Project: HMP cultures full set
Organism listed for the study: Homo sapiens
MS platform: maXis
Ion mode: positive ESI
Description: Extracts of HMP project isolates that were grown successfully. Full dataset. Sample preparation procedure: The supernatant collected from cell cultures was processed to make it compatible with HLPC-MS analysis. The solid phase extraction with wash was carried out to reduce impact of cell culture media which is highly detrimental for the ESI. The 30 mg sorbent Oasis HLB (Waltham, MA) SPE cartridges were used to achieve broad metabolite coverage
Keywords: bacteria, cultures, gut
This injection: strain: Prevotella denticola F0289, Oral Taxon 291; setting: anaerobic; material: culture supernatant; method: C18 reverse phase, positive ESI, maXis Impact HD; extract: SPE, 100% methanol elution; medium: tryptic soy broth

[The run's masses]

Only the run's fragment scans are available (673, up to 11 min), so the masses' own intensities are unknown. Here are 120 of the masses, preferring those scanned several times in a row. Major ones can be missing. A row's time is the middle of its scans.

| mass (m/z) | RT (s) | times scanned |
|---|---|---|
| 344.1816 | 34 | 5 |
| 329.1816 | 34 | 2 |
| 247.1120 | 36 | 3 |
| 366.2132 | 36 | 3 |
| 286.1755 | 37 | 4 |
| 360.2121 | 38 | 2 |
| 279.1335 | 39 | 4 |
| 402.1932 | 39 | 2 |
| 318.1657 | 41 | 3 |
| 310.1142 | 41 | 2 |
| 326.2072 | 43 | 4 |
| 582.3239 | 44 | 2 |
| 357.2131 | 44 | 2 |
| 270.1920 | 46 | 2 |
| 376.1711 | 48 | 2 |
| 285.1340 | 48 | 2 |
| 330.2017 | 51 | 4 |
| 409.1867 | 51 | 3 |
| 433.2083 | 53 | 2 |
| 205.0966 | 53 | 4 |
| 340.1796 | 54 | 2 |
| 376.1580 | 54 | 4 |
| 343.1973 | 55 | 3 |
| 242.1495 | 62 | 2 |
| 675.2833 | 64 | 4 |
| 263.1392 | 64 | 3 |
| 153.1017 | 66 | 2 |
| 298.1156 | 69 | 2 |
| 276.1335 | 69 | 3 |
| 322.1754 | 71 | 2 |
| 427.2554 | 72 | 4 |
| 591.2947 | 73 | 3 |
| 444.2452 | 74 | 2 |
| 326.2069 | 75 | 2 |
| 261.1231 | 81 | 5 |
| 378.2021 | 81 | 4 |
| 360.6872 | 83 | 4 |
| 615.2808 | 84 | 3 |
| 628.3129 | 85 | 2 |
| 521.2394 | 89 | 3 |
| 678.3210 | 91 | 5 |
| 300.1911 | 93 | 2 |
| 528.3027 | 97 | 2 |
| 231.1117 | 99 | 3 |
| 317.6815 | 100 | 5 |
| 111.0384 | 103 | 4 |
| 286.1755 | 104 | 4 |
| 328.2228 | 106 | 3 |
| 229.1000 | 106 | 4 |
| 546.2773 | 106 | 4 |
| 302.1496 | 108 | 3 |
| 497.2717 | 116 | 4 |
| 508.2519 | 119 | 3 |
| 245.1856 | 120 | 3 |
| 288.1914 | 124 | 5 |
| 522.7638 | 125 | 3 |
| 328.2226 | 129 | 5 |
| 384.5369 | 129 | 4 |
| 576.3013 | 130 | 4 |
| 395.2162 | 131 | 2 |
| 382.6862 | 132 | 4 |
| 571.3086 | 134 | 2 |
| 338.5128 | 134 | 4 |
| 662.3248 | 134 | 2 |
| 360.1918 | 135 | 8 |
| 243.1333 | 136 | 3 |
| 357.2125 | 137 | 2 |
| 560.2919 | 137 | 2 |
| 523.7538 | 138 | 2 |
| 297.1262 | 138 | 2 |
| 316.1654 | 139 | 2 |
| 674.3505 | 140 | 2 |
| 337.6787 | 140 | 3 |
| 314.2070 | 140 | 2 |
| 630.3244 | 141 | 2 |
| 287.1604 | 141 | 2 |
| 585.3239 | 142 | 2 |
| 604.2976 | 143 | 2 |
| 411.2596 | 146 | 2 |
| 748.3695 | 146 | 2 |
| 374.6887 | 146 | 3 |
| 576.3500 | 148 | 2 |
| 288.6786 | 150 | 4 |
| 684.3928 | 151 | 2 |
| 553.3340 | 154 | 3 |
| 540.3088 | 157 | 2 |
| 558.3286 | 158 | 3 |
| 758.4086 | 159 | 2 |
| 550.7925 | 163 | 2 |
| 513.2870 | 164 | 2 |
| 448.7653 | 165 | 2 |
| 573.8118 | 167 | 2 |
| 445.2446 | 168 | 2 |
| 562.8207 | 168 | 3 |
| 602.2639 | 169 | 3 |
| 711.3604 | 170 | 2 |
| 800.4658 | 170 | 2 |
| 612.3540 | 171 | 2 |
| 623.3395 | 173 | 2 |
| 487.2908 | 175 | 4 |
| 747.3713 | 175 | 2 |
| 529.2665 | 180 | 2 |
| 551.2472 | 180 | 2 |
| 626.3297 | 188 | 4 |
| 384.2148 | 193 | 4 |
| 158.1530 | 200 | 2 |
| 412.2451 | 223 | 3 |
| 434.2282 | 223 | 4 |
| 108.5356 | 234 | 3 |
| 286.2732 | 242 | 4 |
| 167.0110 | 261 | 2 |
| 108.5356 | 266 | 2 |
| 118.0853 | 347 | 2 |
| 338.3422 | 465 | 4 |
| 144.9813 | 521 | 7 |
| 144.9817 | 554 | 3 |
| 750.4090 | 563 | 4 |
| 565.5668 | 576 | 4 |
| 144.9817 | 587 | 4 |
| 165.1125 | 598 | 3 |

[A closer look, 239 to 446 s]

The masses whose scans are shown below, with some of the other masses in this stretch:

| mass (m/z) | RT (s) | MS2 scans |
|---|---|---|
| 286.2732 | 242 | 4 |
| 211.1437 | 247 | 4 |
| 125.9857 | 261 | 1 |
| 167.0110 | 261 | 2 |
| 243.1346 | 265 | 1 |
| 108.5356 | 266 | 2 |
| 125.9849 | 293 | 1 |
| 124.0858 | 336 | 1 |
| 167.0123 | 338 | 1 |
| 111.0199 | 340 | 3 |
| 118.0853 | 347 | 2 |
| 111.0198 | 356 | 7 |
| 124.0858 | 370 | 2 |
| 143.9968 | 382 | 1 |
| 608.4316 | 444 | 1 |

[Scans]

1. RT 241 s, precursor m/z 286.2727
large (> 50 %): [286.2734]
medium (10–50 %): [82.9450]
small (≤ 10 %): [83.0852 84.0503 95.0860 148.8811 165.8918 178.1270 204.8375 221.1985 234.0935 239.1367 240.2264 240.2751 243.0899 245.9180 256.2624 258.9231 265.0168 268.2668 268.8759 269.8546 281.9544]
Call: Ion formula C17H36NO2+; adduct and structure open. A better scan would help confirm this.

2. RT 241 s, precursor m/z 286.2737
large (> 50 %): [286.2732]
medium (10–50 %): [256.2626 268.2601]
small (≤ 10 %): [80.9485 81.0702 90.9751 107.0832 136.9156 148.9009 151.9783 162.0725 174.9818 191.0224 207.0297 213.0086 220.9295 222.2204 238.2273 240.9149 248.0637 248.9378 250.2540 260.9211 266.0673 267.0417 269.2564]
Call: Likely formula C17H35NO2 ([M+H]+, ion C17H36NO2+).

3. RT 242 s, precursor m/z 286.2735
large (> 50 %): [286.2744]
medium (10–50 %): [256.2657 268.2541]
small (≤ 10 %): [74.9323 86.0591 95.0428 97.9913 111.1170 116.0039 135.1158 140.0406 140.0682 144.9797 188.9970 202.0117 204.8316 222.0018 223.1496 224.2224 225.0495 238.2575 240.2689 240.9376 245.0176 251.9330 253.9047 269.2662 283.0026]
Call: Best ion formula, uncertain: C17H36NO2+.

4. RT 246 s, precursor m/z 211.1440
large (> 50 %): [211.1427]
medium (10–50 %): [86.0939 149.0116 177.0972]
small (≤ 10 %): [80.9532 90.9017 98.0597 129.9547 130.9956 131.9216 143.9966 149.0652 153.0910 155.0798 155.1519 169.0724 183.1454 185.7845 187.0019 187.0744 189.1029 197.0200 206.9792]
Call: Likely formula C11H18N2O2 ([M+H]+, ion C11H19N2O2+).

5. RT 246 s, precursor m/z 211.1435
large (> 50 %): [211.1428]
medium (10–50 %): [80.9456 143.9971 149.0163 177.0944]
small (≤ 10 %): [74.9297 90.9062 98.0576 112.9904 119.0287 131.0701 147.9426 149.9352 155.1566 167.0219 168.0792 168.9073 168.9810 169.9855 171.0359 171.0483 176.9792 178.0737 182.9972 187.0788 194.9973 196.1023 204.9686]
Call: Best ion formula, uncertain: C11H19N2O2+.

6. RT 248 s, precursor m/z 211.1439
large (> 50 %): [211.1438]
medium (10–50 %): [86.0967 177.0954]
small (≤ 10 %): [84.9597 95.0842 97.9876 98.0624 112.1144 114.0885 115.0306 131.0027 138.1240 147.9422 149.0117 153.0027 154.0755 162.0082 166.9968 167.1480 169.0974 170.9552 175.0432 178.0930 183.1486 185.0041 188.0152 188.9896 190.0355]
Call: Best ion formula, uncertain: C11H19N2O2+.

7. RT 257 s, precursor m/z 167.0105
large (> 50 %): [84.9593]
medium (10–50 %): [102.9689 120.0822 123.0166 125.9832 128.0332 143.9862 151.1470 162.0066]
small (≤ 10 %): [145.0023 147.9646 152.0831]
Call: Likely inorganic or metal-containing ion.

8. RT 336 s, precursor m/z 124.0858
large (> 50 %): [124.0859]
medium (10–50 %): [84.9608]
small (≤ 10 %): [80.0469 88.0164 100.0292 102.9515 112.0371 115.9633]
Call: Best ion formula, uncertain: C6H10N3+. A better scan would help confirm this.

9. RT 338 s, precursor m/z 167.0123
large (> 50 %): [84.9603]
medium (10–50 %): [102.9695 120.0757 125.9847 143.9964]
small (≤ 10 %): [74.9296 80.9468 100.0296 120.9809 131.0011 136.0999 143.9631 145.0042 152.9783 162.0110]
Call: Probably not a sample metabolite as such: calcium adduct ion, CaC5H7N2O2+.

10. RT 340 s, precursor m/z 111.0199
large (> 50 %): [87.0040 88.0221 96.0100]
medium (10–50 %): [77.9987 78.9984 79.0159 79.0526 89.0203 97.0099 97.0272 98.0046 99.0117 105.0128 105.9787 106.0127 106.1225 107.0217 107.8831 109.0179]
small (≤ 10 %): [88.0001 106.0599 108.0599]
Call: Best ion formula, uncertain: C2H8O3P+. A better scan would help confirm this. Much of the strong signal is not assigned to this ion.

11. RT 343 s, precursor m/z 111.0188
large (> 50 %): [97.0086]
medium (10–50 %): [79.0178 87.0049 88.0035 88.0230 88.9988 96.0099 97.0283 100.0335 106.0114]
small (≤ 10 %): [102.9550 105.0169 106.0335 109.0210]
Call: Unknown.

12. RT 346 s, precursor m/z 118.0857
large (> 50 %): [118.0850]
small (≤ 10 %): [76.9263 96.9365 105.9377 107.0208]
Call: Best ion formula, uncertain: C5H12NO2+.

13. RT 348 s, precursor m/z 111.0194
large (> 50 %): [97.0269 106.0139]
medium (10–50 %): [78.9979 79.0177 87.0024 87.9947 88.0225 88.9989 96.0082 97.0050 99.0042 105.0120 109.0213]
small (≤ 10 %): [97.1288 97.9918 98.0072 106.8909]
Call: Low-mass fragments fit 96.0082 C4H2NO2+.

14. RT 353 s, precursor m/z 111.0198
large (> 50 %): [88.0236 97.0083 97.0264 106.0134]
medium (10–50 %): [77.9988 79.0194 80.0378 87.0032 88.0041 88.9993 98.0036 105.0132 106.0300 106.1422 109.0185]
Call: Best ion formula, uncertain: C2H8O3P+. A better scan would help confirm this. Much of the strong signal is not assigned to this ion.

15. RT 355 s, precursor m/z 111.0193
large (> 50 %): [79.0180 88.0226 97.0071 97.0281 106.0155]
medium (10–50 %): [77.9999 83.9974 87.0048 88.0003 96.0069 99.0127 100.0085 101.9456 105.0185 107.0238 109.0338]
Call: Unknown.

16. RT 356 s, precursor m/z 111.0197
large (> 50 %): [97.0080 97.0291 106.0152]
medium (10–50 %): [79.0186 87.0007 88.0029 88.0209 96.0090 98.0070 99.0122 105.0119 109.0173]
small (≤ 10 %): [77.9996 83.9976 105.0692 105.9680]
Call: Not annotated.

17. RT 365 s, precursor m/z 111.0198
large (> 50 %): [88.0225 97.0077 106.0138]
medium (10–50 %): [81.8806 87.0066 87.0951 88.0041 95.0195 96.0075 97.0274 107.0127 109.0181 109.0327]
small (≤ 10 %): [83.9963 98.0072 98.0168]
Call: Low-mass fragments fit 96.0075 C4H2NO2+.

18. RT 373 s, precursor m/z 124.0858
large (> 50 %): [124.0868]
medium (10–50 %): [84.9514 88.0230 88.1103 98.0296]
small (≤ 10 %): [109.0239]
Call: Best ion formula, uncertain: C6H10N3+. A better scan would help confirm this.

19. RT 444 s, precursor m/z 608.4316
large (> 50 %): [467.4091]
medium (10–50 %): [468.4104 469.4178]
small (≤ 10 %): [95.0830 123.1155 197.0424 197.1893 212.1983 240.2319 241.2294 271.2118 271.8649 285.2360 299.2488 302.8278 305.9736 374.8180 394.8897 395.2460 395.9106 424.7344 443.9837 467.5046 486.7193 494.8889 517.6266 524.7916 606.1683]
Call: [M+H]+ of PE 26:0, C31H62NO8P (rule-based lipid annotation).
Peak formulas, by exact mass: 123.1155 = C9H15+; 197.0424 = C9H9O5+; 197.1893 = C13H25O+; 240.2319 = C15H30NO+; 467.4091 = C29H55O4+

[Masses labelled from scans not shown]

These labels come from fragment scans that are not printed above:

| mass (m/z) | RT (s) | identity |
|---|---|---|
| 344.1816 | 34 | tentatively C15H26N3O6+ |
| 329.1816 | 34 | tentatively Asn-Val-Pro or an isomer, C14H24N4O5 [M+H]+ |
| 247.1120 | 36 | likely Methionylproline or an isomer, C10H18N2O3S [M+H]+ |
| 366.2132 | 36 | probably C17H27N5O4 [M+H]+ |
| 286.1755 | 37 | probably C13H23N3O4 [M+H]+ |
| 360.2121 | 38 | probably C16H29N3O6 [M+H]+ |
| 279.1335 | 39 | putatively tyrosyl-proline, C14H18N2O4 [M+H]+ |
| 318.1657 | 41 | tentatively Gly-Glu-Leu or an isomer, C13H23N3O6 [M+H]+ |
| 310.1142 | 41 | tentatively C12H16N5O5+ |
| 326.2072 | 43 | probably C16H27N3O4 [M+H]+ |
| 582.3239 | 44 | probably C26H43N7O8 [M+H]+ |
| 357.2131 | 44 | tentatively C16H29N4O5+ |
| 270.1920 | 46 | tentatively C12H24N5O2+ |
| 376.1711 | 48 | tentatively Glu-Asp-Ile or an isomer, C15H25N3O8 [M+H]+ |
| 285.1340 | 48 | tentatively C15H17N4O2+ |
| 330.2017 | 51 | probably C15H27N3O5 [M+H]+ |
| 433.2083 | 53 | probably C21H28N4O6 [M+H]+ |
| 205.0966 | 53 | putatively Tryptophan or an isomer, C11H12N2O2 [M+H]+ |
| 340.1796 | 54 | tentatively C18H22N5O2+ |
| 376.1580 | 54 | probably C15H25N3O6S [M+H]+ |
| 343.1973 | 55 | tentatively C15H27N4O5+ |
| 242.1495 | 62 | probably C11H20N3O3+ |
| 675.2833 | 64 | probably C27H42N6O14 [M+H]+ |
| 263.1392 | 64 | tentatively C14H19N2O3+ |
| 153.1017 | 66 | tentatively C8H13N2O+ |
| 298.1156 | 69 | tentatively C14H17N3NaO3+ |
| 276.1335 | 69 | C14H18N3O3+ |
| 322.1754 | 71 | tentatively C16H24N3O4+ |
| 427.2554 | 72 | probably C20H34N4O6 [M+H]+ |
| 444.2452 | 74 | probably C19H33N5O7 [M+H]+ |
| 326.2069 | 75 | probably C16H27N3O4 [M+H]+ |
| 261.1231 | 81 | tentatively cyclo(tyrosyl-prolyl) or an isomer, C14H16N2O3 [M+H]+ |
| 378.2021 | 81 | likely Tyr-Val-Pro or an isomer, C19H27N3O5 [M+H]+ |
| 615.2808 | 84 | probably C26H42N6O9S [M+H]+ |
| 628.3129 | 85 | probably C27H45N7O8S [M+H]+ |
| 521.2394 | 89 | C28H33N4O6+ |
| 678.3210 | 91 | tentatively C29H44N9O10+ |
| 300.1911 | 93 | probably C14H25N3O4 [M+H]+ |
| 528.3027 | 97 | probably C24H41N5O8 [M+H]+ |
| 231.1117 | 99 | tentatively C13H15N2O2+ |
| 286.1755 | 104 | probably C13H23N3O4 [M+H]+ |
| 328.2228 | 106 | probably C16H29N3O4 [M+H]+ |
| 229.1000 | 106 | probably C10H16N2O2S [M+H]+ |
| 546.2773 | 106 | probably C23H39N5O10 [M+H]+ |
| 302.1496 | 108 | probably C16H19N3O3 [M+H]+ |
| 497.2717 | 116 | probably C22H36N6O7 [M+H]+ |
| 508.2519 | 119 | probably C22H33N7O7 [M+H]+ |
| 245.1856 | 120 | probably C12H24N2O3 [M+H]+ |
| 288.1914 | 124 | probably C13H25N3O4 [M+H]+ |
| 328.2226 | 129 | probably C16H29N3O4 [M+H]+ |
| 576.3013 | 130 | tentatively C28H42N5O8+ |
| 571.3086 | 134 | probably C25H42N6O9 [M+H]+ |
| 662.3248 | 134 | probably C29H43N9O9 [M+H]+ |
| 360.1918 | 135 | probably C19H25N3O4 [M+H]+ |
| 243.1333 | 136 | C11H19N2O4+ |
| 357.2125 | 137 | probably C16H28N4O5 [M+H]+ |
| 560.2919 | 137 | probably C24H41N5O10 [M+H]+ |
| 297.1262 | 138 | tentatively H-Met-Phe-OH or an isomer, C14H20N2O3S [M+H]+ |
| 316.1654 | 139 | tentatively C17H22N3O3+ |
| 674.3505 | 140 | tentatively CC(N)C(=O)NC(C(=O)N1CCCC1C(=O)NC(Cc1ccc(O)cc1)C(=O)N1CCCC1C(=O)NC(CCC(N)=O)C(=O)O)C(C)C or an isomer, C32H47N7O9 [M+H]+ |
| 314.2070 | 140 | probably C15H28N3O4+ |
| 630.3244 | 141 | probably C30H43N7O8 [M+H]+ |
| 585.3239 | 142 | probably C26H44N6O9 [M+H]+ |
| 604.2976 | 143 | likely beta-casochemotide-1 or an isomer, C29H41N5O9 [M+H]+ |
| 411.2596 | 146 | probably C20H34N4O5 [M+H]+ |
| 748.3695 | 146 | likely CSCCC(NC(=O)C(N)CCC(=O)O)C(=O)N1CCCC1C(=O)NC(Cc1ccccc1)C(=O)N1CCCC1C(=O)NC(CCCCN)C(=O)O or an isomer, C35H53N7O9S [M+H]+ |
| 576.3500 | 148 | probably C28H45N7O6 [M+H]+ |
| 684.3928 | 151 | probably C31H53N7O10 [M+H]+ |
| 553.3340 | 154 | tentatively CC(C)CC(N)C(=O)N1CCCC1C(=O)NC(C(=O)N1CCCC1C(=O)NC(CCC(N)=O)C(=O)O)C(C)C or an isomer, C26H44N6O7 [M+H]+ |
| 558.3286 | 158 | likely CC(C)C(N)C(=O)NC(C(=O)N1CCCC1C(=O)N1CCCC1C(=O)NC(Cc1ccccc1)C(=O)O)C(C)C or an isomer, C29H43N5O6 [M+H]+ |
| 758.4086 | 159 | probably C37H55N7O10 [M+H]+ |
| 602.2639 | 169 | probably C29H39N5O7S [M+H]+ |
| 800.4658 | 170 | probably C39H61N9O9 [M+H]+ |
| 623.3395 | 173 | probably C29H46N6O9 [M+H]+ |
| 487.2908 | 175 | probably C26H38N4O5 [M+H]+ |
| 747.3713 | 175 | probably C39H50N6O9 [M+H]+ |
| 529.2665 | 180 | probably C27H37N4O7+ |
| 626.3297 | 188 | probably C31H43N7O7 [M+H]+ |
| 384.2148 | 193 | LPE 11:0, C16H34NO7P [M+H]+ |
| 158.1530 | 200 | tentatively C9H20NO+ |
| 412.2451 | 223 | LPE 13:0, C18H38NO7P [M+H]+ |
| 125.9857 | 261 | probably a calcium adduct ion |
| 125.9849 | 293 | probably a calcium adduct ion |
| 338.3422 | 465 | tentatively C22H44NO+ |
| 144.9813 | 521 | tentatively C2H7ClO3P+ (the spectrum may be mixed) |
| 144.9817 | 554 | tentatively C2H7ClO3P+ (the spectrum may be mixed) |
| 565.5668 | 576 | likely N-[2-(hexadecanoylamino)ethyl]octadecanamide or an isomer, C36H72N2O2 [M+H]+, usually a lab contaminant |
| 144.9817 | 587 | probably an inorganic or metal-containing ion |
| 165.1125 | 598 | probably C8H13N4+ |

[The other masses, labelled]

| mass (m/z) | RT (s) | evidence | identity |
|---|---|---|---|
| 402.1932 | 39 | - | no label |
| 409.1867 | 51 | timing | probably [2M+H]+ of the molecule that gives 205.0966 (putatively Tryptophan or an isomer) |
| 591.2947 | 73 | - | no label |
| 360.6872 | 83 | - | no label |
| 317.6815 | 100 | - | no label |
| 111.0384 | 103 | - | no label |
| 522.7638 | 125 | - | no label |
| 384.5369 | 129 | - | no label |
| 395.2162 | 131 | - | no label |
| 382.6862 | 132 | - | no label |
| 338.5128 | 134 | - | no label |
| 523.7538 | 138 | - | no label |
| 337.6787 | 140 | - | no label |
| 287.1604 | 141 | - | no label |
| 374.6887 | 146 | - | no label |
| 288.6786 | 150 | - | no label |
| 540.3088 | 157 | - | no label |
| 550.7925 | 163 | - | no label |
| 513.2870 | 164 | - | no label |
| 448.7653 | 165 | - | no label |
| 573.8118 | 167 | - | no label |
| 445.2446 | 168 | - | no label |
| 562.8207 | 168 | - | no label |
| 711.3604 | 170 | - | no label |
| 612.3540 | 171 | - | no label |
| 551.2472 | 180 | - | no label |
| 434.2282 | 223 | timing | probably [M+Na]+ of the molecule that gives 412.2451 (LPE 13:0) |
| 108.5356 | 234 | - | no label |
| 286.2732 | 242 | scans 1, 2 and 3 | probably C17H35NO2 [M+H]+ |
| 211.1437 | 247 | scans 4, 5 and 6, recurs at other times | probably C11H18N2O2 [M+H]+ (perhaps background, or a peak's tail) |
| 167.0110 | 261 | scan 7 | probably an inorganic or metal-containing ion |
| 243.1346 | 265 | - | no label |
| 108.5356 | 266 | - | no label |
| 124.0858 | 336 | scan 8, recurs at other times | tentatively C6H10N3+ (perhaps background, or a peak's tail) |
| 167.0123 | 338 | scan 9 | probably a calcium adduct ion |
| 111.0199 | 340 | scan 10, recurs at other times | tentatively C2H8O3P+ (the spectrum may be mixed) (perhaps background, or a peak's tail) |
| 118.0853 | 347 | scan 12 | tentatively C5H12NO2+ |
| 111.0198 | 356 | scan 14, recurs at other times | tentatively C2H8O3P+ (the spectrum may be mixed) (perhaps background, or a peak's tail) |
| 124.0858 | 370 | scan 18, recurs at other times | tentatively C6H10N3+ (perhaps background, or a peak's tail) |
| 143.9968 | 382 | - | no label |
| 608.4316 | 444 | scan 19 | PE 26:0, C31H62NO8P [M+H]+ |
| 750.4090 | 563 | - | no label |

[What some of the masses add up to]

- At 53 s, 2 masses probably come from one molecule, putatively Tryptophan or an isomer (C11H12N2O2): 205.0966 [M+H]+ and 409.1867 [2M+H]+.
- At 223 s, 2 masses probably come from one molecule, LPE 13:0 (C18H38NO7P): 412.2451 [M+H]+ and 434.2282 [M+Na]+.